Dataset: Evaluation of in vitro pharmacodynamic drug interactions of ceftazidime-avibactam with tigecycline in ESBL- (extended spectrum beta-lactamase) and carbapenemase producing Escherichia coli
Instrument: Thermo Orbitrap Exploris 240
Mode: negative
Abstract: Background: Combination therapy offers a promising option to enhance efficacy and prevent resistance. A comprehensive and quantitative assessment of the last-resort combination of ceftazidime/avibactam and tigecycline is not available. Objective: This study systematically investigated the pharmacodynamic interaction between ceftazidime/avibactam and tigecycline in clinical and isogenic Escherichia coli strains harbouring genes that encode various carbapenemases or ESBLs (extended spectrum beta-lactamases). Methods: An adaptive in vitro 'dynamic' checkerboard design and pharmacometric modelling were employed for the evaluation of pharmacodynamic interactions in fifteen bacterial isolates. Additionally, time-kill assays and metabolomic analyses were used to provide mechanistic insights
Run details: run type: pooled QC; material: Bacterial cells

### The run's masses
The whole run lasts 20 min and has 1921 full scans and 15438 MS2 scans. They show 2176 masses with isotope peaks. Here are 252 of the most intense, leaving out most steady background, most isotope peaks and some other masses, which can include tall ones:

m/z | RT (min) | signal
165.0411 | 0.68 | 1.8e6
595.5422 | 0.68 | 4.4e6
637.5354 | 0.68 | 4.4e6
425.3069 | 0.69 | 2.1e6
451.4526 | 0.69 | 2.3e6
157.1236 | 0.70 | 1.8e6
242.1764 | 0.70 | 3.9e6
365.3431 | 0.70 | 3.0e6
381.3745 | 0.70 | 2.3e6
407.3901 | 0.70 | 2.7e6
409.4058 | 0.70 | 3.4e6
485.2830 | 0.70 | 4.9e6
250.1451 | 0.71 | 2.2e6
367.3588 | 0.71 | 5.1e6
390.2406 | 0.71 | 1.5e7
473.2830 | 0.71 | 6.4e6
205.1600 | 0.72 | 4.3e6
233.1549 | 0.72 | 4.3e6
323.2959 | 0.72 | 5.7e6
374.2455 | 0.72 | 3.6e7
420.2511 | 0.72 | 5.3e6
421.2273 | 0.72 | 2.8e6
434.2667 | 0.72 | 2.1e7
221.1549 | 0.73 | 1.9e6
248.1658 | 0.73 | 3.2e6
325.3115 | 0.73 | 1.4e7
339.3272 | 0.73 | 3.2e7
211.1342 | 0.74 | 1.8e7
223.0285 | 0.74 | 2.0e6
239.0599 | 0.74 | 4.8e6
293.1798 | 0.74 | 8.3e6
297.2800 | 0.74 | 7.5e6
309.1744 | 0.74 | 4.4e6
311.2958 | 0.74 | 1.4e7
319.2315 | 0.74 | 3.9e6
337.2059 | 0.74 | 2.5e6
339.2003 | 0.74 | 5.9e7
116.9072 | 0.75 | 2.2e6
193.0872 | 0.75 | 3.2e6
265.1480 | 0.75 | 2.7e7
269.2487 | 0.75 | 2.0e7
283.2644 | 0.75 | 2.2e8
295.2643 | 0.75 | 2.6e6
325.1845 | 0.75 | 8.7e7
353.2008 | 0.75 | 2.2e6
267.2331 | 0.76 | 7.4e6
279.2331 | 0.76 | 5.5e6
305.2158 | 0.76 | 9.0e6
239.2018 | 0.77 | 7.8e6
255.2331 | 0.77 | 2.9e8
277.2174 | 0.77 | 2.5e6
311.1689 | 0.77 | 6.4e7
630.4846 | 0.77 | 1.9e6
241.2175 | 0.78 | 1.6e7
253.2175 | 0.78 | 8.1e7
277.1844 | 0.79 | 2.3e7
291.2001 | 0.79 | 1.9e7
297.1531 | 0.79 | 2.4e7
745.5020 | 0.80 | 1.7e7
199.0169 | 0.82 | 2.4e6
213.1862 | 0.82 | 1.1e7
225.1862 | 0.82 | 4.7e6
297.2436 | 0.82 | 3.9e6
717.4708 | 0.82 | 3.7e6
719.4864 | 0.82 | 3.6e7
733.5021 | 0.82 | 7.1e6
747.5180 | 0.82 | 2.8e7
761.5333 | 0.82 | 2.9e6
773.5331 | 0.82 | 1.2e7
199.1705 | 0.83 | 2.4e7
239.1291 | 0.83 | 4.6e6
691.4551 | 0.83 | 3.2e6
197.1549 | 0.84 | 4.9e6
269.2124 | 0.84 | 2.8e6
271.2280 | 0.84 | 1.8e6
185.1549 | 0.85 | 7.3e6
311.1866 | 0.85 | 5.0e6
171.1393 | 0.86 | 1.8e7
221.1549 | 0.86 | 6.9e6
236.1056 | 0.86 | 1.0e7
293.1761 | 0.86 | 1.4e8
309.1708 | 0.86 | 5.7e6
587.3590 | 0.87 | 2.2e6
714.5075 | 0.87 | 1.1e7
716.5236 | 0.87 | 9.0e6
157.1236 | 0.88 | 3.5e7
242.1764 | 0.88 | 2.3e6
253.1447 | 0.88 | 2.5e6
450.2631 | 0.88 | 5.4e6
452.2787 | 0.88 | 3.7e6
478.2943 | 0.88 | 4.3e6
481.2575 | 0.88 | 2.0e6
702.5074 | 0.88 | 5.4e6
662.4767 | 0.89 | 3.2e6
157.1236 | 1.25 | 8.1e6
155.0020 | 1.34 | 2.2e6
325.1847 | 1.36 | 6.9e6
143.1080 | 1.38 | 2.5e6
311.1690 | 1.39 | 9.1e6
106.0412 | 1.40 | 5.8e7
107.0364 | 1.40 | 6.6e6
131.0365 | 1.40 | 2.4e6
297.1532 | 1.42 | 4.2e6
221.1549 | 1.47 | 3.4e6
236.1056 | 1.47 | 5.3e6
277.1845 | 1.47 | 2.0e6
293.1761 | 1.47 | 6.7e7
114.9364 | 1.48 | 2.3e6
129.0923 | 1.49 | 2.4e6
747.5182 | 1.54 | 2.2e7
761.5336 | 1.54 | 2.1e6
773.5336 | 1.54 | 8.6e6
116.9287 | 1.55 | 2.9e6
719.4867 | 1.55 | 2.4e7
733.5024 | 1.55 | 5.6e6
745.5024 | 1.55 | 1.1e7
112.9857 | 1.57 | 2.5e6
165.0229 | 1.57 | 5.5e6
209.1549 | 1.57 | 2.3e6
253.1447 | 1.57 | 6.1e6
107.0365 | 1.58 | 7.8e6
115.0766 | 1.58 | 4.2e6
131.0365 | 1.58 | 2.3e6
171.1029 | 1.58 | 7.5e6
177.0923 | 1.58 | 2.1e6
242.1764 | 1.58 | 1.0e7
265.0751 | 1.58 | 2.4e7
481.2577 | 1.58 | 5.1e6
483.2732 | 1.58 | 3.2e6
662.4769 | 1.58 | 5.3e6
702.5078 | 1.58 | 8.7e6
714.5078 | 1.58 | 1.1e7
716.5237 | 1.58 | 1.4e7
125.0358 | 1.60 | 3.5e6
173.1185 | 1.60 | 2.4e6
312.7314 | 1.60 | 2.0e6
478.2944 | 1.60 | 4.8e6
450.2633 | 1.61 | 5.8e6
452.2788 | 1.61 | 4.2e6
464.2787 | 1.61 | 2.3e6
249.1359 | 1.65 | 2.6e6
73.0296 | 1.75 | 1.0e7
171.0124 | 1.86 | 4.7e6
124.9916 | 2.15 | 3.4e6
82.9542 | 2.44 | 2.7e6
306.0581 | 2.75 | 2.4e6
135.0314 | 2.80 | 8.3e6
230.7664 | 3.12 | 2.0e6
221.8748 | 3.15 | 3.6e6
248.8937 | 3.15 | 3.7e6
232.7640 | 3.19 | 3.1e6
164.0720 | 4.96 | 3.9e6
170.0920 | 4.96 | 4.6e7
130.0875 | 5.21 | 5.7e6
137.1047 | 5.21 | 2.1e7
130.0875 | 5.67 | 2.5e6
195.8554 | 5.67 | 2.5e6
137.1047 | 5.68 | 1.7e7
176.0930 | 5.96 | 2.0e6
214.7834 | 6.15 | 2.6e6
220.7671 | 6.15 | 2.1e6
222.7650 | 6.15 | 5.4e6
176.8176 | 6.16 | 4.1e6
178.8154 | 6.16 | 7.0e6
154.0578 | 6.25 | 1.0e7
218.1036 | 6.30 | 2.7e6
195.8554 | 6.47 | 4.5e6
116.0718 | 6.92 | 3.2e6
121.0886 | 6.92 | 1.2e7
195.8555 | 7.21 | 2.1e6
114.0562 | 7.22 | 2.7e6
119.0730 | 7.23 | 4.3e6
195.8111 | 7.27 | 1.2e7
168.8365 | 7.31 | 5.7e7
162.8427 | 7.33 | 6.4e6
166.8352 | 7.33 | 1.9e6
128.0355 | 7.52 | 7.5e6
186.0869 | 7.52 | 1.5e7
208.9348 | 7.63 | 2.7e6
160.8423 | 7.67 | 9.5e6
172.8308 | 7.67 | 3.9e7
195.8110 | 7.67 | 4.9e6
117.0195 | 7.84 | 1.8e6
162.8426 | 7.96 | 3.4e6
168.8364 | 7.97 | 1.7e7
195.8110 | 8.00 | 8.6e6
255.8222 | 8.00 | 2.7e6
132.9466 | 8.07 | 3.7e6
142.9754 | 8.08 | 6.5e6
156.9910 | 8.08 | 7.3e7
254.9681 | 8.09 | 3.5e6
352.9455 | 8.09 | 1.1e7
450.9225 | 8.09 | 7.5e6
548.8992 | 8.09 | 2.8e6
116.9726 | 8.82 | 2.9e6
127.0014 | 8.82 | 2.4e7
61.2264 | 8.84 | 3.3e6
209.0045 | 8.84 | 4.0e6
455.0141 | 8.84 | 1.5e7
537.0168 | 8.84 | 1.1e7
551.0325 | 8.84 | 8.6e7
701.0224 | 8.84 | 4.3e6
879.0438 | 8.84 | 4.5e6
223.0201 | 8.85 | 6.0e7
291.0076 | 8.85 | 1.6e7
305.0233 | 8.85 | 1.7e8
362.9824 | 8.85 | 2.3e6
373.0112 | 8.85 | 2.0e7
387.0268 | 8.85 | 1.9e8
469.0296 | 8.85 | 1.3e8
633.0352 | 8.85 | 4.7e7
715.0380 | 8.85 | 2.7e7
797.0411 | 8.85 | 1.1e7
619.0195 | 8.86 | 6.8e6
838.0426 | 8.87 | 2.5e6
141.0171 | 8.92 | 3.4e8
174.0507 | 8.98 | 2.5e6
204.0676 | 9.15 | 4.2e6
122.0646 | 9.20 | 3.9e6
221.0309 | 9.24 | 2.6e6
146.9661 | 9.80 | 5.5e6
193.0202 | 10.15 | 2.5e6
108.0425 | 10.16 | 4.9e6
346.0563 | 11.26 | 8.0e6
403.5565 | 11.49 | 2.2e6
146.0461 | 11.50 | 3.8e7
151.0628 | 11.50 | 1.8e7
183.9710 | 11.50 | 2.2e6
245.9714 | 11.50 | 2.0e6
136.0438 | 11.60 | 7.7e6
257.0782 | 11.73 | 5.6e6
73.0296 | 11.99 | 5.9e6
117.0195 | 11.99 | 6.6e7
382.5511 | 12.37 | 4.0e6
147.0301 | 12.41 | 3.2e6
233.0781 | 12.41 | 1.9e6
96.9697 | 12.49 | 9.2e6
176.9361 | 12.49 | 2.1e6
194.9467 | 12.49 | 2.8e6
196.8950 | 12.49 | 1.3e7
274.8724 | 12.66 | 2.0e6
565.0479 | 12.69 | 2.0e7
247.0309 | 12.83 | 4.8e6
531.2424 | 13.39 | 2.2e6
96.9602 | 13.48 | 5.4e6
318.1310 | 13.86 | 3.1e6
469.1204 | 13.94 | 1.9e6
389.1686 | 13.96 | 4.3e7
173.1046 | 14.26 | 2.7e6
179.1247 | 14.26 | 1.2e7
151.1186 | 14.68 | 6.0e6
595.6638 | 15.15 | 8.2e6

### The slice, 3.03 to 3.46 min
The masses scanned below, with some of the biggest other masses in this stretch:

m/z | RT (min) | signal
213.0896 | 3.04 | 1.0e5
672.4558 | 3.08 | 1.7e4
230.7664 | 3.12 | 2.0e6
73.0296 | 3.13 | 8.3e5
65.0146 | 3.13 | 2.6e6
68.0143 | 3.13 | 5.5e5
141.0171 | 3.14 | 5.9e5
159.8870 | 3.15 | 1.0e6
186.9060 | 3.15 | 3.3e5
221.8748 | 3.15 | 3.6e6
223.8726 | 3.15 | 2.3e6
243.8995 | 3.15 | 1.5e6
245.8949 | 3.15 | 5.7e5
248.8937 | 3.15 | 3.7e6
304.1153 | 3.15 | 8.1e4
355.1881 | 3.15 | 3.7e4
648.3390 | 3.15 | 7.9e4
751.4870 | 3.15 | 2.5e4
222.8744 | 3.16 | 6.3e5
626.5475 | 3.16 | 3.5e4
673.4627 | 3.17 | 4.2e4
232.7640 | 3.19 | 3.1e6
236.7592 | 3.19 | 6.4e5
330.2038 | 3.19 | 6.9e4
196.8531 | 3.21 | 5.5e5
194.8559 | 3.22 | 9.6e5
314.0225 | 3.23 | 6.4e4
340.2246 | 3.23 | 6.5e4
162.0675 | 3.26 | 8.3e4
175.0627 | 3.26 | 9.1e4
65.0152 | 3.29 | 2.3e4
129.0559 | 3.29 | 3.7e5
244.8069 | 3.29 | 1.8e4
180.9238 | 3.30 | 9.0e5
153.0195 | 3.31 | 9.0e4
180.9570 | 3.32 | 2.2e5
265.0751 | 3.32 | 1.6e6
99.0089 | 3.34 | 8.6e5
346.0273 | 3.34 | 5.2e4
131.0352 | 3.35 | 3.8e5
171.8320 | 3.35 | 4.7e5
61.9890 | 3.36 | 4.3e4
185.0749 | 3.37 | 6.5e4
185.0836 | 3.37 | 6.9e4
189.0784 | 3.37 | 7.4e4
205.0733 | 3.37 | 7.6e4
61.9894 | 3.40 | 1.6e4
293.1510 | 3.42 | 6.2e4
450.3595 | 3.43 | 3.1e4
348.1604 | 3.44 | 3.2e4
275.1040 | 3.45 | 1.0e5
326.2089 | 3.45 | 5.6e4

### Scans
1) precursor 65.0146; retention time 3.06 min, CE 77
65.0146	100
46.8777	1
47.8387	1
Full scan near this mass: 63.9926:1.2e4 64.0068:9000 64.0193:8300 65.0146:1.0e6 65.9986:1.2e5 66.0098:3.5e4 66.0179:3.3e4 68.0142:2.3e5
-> Composition C3HN2-; not identified further. This ion alone may not settle the call.

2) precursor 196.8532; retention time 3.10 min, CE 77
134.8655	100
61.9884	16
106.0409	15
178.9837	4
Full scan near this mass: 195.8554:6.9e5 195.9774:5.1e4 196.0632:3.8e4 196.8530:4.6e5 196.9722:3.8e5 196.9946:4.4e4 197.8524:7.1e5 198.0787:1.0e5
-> Reads as inorganic or metal-containing ion. A better scan would help confirm this. Estimated probability 0.78. The spectrum may be mixed.

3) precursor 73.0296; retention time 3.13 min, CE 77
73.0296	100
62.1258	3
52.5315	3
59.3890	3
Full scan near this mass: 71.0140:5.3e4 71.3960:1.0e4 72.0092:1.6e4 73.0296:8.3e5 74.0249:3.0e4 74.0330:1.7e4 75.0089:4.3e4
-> Composition C3H5O2-; not identified further. A better scan would help confirm this.

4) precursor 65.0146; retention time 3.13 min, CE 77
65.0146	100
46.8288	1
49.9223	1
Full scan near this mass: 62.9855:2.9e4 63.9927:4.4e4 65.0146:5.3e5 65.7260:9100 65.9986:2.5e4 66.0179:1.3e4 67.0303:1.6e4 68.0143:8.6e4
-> Composition C3HN2-; not identified further. This ion alone may not settle the call.

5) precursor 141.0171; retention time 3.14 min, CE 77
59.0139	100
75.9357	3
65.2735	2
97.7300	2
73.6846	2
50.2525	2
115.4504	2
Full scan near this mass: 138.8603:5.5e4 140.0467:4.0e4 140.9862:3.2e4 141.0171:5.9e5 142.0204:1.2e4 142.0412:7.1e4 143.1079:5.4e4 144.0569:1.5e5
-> Ion formula probably C4H6NaO4-. This ion alone may not settle the call. Estimated probability 0.77.
Peak assignments:
m/z 59.0139 C2H3O2-

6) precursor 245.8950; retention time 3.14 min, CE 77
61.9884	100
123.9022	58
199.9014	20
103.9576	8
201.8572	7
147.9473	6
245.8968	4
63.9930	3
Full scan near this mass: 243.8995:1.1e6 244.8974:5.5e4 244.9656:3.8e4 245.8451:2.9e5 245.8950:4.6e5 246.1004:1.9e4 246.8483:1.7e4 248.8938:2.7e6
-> Reads as inorganic or metal-containing ion. Estimated probability 0.80.

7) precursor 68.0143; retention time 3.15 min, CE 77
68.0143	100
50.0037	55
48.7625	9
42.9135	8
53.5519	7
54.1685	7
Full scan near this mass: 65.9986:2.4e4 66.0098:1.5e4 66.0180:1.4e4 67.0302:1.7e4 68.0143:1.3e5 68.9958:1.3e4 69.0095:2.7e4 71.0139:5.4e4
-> Likely formula C3H3NO ([M-H]-, ion C3H2NO-). A better scan would help confirm this. Estimated probability 0.84.
Peak assignments:
m/z 50.0037 C3N-
m/z 68.0143 C3H2NO- (precursor)
Candidates for C3H3NO [M-H]-, with the chance of each:
2-aminocycloprop-2-en-1-one, Nc1cc1=O, p=0.17
Propiolamide, C#CC(N)=O, p=0.06
2-hydroxyprop-2-enenitrile, C=C(O)C#N, p=0.04
other, p=0.73

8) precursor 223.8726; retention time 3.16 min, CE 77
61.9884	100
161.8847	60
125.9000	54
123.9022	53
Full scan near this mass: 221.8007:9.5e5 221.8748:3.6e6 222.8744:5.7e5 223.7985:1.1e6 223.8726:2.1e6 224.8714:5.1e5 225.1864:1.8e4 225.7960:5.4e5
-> Reads as inorganic or metal-containing ion. Estimated probability 0.80.

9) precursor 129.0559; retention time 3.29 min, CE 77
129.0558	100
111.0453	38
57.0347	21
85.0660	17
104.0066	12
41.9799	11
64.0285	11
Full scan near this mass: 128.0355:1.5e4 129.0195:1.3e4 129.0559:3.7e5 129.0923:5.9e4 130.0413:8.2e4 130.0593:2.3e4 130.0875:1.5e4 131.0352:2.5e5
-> Likely formula C6H10O3 ([M-H]-, ion C6H9O3-). Estimated probability 0.91.
Peak assignments:
m/z 57.0347 C3H5O-
m/z 85.0660 C5H9O-
m/z 111.0453 C6H7O2-
m/z 129.0558 C6H9O3- (precursor)
Candidates for C6H10O3 [M-H]-, with the chance of each:
6-Oxohexanoic acid, O=CCCCCC(=O)O, p=0.08
4-keto-n-caproic acid, CCC(=O)CCC(=O)O, p=0.05
2-methyl-4-oxopentanoic acid, CC(=O)CC(C)C(=O)O, p=0.03
other, p=0.84

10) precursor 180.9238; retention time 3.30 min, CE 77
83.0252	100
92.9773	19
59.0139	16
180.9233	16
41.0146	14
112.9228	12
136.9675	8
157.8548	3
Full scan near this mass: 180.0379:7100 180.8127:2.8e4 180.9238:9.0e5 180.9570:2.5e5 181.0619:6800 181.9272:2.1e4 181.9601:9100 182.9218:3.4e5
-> Unassigned.

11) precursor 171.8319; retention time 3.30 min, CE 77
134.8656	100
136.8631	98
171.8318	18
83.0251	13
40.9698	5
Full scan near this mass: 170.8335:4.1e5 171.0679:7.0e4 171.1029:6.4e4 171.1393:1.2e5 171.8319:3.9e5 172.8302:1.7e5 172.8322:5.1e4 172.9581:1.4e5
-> Reads as inorganic or metal-containing ion. A better scan would help confirm this. Estimated probability 0.78.

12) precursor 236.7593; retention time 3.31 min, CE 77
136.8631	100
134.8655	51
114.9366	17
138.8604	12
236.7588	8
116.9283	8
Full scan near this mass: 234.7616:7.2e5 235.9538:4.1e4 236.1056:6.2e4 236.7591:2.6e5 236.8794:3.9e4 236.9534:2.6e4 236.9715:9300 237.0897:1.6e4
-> Reads as inorganic or metal-containing ion. Estimated probability 0.80.

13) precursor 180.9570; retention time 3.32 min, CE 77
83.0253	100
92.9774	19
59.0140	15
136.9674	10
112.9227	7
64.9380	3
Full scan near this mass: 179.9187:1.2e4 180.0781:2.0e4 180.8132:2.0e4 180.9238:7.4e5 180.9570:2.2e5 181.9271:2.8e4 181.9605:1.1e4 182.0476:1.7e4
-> Not annotated. The spectrum may be mixed.

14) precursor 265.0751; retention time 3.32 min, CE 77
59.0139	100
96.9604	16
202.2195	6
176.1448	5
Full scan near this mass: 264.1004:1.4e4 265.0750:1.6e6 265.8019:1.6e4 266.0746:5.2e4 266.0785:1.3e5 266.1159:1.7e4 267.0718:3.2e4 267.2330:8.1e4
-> Likely formula C10H18O6S ([M-H]-, ion C10H17O6S-). A better scan would help confirm this. Estimated probability 0.79.
Peak assignments:
m/z 59.0139 C2H3O2-
m/z 96.9604 HO4S-

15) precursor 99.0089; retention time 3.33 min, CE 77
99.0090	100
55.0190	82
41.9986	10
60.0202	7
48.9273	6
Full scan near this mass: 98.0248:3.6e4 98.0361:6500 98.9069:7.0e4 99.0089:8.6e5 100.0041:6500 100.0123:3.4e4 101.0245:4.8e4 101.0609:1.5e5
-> Likely formula C4H4O3 ([M-H]-, ion C4H3O3-). Estimated probability 0.96.
Peak assignments:
m/z 55.0190 C3H3O-
m/z 99.0090 C4H3O3- (precursor)
Candidates for C4H4O3 [M-H]-, with the chance of each:
Succinic anhydride, O=C1CCC(=O)O1, p=0.34
other, p=0.66

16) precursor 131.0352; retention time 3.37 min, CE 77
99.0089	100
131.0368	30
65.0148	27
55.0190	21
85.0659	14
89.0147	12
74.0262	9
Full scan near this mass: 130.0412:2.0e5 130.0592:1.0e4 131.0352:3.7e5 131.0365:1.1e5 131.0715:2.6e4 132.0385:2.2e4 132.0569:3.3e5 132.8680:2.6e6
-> Composition C5H7O4-; not identified further. A better scan would help confirm this. Estimated probability 0.97.
Peak assignments:
m/z 55.0190 C3H3O-
m/z 99.0089 C4H3O3-

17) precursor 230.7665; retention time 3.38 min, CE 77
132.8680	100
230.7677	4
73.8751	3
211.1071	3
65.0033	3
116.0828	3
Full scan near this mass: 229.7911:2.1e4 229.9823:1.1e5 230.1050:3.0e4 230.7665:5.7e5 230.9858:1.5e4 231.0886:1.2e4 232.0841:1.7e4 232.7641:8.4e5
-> Reads as inorganic or metal-containing ion. Estimated probability 0.65.

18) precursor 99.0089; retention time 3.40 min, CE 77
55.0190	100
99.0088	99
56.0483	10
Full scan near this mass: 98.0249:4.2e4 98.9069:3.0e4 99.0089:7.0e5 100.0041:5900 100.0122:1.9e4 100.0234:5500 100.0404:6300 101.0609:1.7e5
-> Likely formula C4H4O3 ([M-H]-, ion C4H3O3-). A better scan would help confirm this. Estimated probability 0.92.
Peak assignments:
m/z 55.0190 C3H3O-
m/z 99.0088 C4H3O3- (precursor)
Candidates for C4H4O3 [M-H]-, with the chance of each:
Succinic anhydride, O=C1CCC(=O)O1, p=0.29
4-oxobut-3-enoic acid, O=C=CCC(=O)O, p=0.04
3-methyloxirene-2-carboxylic acid, CC1=C(C(=O)O)O1, p=0.04
2H-oxete-3-carboxylic acid, O=C(O)C1=COC1, p=0.03
other, p=0.60

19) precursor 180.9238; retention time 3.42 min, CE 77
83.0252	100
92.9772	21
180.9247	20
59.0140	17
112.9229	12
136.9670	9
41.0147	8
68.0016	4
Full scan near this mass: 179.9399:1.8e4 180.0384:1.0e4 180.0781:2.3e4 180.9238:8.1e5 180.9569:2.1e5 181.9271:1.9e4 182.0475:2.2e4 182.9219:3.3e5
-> Unassigned.

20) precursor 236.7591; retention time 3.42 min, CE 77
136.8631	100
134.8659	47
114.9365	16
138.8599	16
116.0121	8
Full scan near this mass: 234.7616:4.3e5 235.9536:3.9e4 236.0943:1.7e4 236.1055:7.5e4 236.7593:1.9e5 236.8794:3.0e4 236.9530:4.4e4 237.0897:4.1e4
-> Reads as inorganic or metal-containing ion. Estimated probability 0.80.

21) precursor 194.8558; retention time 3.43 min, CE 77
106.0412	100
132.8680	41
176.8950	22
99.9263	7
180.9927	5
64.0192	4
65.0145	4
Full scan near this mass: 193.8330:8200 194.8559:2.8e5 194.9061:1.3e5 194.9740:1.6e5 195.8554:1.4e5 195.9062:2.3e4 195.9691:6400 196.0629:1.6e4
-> Reads as inorganic or metal-containing ion. A better scan would help confirm this. Estimated probability 0.78. The spectrum may be mixed.

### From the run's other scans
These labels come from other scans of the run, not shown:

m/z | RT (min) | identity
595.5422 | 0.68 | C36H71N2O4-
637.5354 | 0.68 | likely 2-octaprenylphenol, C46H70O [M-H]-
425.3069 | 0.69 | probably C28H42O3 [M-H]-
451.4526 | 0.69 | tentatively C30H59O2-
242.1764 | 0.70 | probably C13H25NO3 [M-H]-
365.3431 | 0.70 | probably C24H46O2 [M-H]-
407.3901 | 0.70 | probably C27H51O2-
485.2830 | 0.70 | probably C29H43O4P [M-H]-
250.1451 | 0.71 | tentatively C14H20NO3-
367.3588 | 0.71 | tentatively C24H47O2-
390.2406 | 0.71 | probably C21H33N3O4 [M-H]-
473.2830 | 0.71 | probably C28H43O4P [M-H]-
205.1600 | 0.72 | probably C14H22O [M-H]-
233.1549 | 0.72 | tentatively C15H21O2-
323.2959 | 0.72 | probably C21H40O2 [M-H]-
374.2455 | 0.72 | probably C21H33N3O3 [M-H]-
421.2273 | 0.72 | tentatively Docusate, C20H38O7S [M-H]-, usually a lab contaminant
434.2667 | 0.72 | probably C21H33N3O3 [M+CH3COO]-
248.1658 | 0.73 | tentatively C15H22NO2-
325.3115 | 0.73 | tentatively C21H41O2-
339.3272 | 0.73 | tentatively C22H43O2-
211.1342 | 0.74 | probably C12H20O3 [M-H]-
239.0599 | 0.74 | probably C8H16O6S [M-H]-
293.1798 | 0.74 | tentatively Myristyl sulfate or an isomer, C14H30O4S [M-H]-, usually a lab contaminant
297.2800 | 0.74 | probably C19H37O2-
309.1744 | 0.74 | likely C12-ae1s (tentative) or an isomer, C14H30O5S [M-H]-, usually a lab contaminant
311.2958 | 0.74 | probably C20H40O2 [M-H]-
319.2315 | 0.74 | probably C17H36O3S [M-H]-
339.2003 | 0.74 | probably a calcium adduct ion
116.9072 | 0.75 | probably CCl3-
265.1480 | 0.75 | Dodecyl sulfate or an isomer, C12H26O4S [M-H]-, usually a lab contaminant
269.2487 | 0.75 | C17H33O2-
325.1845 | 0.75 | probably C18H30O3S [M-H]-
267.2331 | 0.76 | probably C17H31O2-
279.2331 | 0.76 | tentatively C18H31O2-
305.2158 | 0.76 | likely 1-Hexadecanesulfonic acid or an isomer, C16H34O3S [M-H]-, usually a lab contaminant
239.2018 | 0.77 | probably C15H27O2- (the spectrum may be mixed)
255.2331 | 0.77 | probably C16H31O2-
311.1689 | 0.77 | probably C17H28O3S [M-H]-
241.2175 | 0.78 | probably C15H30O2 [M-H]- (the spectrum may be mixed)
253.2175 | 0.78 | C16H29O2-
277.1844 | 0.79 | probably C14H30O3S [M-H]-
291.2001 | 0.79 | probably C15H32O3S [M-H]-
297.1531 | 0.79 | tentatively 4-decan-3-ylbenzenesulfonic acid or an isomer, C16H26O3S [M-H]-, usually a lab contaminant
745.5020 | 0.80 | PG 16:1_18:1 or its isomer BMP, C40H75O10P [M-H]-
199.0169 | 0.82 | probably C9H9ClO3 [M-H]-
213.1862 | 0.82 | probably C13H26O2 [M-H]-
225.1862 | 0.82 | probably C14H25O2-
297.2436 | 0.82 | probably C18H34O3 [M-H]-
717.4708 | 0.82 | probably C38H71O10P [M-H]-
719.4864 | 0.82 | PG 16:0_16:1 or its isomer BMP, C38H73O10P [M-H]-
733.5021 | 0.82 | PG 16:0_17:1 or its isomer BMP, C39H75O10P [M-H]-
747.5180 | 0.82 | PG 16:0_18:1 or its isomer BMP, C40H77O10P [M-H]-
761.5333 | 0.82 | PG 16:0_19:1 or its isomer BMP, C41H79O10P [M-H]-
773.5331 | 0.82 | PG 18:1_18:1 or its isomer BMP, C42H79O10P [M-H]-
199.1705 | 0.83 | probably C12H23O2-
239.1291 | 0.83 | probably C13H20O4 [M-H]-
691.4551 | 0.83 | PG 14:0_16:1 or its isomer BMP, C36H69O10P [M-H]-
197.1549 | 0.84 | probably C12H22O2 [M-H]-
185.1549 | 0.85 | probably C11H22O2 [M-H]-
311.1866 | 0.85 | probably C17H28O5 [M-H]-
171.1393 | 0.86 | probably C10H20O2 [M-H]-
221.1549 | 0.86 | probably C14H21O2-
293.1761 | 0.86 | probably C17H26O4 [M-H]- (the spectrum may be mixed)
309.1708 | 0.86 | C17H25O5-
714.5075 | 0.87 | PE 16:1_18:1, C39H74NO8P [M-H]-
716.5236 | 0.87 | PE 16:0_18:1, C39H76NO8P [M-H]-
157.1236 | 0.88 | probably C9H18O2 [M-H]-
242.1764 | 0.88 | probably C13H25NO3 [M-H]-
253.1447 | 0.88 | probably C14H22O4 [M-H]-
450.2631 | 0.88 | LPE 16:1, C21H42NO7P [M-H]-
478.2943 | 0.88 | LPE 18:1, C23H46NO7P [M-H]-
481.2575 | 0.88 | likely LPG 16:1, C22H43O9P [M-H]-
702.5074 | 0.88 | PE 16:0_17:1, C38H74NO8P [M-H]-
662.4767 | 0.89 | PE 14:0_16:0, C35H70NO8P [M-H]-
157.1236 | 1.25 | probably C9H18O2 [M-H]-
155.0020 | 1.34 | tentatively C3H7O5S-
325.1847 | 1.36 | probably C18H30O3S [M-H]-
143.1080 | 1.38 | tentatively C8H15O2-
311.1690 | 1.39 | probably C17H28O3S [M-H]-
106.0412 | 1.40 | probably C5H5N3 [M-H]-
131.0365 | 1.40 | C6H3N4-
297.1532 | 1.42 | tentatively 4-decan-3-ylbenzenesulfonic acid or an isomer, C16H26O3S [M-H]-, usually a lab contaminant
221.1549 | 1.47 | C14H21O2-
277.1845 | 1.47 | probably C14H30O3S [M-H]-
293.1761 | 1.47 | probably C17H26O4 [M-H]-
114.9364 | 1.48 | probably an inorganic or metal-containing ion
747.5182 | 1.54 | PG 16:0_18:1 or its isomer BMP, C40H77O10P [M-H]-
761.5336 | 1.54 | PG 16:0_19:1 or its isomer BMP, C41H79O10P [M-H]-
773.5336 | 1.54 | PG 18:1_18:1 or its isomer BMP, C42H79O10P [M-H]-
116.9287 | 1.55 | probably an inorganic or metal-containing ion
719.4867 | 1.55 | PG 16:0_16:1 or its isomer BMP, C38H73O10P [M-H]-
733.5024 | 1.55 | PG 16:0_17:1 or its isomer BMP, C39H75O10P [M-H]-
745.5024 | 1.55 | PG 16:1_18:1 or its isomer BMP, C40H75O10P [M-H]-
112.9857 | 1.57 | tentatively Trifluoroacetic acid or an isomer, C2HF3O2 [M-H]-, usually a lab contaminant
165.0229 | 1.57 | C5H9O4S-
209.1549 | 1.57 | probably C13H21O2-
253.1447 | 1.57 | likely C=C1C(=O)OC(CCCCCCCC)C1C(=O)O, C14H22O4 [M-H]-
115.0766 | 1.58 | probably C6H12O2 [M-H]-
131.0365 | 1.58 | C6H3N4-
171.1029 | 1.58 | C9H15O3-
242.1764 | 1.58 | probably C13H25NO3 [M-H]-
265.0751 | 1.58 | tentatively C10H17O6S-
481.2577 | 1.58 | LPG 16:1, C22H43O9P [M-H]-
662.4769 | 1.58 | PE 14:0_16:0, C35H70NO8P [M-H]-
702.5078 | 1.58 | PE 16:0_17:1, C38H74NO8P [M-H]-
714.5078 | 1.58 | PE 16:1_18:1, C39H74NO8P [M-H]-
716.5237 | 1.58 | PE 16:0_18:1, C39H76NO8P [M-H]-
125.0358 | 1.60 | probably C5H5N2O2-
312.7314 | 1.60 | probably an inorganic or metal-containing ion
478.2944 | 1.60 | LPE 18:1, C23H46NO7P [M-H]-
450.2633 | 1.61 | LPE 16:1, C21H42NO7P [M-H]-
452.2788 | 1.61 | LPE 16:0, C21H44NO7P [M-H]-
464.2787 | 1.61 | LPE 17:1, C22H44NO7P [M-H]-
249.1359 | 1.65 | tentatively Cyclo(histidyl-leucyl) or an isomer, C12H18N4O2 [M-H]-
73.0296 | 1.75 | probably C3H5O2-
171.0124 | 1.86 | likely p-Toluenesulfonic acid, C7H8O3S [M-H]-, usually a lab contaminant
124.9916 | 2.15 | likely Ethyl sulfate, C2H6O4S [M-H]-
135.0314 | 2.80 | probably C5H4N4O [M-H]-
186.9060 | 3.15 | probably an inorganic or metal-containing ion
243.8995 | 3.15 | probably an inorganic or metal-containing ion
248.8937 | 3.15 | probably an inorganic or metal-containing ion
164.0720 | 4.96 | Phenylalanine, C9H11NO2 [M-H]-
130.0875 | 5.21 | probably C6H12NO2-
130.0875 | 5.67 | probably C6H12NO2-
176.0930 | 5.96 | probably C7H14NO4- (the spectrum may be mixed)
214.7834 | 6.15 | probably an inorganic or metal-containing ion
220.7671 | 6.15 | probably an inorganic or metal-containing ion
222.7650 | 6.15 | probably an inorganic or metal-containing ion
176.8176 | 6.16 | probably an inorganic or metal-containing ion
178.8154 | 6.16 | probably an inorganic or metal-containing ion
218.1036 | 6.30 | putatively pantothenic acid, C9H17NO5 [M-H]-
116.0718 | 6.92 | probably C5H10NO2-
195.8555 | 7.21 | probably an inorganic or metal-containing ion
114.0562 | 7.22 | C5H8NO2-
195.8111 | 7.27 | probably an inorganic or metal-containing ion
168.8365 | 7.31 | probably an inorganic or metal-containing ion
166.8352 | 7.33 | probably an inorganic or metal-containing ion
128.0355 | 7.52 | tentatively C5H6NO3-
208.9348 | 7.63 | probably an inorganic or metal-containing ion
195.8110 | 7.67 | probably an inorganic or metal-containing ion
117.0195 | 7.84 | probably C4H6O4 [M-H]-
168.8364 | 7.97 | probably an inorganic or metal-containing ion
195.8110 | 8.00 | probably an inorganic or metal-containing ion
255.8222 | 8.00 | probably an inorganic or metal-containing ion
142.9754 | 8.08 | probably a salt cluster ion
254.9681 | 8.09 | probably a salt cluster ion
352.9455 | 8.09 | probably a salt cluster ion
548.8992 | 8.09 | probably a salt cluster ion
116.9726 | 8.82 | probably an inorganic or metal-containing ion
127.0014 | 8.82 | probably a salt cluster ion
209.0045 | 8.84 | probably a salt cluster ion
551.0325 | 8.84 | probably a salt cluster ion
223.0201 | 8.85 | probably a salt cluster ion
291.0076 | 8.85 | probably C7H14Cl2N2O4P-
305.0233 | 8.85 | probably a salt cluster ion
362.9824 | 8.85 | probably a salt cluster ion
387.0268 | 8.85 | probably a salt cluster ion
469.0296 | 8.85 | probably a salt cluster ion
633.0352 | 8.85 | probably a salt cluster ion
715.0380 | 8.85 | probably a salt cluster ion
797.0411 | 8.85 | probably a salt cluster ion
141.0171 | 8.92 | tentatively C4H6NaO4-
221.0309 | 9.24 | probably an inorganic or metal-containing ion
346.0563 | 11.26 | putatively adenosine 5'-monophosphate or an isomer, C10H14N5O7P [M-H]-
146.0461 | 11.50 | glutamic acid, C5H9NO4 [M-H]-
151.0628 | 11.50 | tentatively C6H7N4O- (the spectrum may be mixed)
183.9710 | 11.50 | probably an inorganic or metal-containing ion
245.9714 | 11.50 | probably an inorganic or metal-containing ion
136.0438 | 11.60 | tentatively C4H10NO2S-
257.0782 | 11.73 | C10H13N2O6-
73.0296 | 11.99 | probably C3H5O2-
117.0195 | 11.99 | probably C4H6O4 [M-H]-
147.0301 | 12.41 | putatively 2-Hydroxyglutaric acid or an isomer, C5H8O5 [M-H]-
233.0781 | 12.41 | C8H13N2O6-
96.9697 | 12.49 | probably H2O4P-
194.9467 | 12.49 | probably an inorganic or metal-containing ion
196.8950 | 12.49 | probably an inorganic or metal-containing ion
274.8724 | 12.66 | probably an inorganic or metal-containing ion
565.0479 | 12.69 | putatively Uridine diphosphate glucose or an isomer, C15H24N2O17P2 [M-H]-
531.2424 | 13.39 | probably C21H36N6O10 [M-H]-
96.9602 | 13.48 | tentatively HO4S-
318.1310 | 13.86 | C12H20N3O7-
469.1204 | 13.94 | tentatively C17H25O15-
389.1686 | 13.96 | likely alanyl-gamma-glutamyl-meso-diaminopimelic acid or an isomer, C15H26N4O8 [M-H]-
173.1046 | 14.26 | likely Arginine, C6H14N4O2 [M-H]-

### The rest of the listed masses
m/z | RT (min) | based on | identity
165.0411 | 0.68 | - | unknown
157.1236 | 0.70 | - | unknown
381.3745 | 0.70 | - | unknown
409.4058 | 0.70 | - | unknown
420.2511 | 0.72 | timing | probably [M+HCOO]- of the molecule that gives 374.2455 (C21H33N3O3)
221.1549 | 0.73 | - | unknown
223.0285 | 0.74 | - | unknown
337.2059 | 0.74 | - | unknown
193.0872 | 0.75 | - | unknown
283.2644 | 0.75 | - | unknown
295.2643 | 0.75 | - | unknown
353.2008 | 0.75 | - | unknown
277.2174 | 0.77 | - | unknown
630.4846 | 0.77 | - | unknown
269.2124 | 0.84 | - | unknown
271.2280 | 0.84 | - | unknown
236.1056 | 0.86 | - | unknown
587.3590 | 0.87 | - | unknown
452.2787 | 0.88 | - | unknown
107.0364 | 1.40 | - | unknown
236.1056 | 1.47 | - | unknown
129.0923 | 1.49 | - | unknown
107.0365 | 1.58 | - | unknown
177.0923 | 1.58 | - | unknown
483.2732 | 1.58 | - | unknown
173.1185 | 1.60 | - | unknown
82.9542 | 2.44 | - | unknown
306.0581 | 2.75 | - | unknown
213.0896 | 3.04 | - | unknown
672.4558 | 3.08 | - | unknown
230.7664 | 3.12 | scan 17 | probably an inorganic or metal-containing ion
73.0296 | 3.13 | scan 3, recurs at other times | probably C3H5O2- (perhaps background, or a peak's tail)
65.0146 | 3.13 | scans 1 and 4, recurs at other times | probably C3HN2- (perhaps background, or a peak's tail)
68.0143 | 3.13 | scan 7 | probably C3H3NO [M-H]-
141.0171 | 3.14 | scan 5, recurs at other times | tentatively C4H6NaO4- (perhaps background, or a peak's tail)
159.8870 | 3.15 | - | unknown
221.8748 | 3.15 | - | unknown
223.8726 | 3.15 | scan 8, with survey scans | probably an isotope peak of 221.8748
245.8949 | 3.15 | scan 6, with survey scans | probably an isotope peak of 243.8995
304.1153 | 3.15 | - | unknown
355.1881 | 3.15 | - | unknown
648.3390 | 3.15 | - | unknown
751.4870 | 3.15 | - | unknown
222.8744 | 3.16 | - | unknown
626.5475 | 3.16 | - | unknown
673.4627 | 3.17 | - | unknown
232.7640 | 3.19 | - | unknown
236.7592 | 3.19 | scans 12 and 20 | probably an inorganic or metal-containing ion
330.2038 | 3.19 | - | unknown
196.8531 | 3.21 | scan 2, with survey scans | probably an isotope peak of 194.8559
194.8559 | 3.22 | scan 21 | probably an inorganic or metal-containing ion
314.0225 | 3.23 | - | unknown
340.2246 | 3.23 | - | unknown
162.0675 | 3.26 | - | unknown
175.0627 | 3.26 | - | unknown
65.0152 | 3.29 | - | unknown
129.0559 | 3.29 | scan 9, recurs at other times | probably C6H10O3 [M-H]- (perhaps background, or a peak's tail)
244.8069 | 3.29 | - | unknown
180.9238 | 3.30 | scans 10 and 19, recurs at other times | unknown (perhaps background, or a peak's tail)
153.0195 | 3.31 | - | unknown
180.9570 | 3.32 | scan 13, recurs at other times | unknown (perhaps background, or a peak's tail)
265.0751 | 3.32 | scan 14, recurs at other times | probably C10H18O6S [M-H]- (perhaps background, or a peak's tail)
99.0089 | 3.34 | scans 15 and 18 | probably C4H4O3 [M-H]-
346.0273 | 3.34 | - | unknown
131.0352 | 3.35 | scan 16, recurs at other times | probably C5H7O4- (perhaps background, or a peak's tail)
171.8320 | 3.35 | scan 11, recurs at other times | probably an inorganic or metal-containing ion (perhaps background, or a peak's tail)
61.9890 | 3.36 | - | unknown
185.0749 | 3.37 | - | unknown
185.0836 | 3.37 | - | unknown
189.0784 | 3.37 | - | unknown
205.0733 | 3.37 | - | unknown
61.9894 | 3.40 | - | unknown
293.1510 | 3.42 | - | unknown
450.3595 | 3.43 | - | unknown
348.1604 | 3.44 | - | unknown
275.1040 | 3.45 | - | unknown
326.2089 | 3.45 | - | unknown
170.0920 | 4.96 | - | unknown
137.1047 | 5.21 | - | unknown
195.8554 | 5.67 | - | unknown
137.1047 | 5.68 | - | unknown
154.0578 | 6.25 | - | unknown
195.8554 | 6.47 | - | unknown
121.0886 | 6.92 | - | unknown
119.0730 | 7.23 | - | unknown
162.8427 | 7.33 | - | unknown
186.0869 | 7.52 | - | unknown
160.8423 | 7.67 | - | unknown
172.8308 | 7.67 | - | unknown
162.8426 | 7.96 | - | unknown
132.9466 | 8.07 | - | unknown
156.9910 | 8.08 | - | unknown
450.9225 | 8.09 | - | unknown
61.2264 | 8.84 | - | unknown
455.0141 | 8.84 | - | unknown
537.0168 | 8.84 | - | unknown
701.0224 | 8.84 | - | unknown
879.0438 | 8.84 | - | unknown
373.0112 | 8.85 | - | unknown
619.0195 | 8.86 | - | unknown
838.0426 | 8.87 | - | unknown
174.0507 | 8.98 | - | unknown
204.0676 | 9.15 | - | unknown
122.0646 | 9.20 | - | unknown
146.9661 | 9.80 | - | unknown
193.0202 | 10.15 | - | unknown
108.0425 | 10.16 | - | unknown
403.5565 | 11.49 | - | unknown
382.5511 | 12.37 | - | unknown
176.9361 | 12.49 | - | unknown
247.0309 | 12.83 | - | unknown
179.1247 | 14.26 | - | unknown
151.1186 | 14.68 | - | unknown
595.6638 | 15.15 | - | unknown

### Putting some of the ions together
- At 0.72 min, 2 masses probably come from one molecule, C21H33N3O3: 374.2455 [M-H]- and 420.2511 [M+HCOO]-.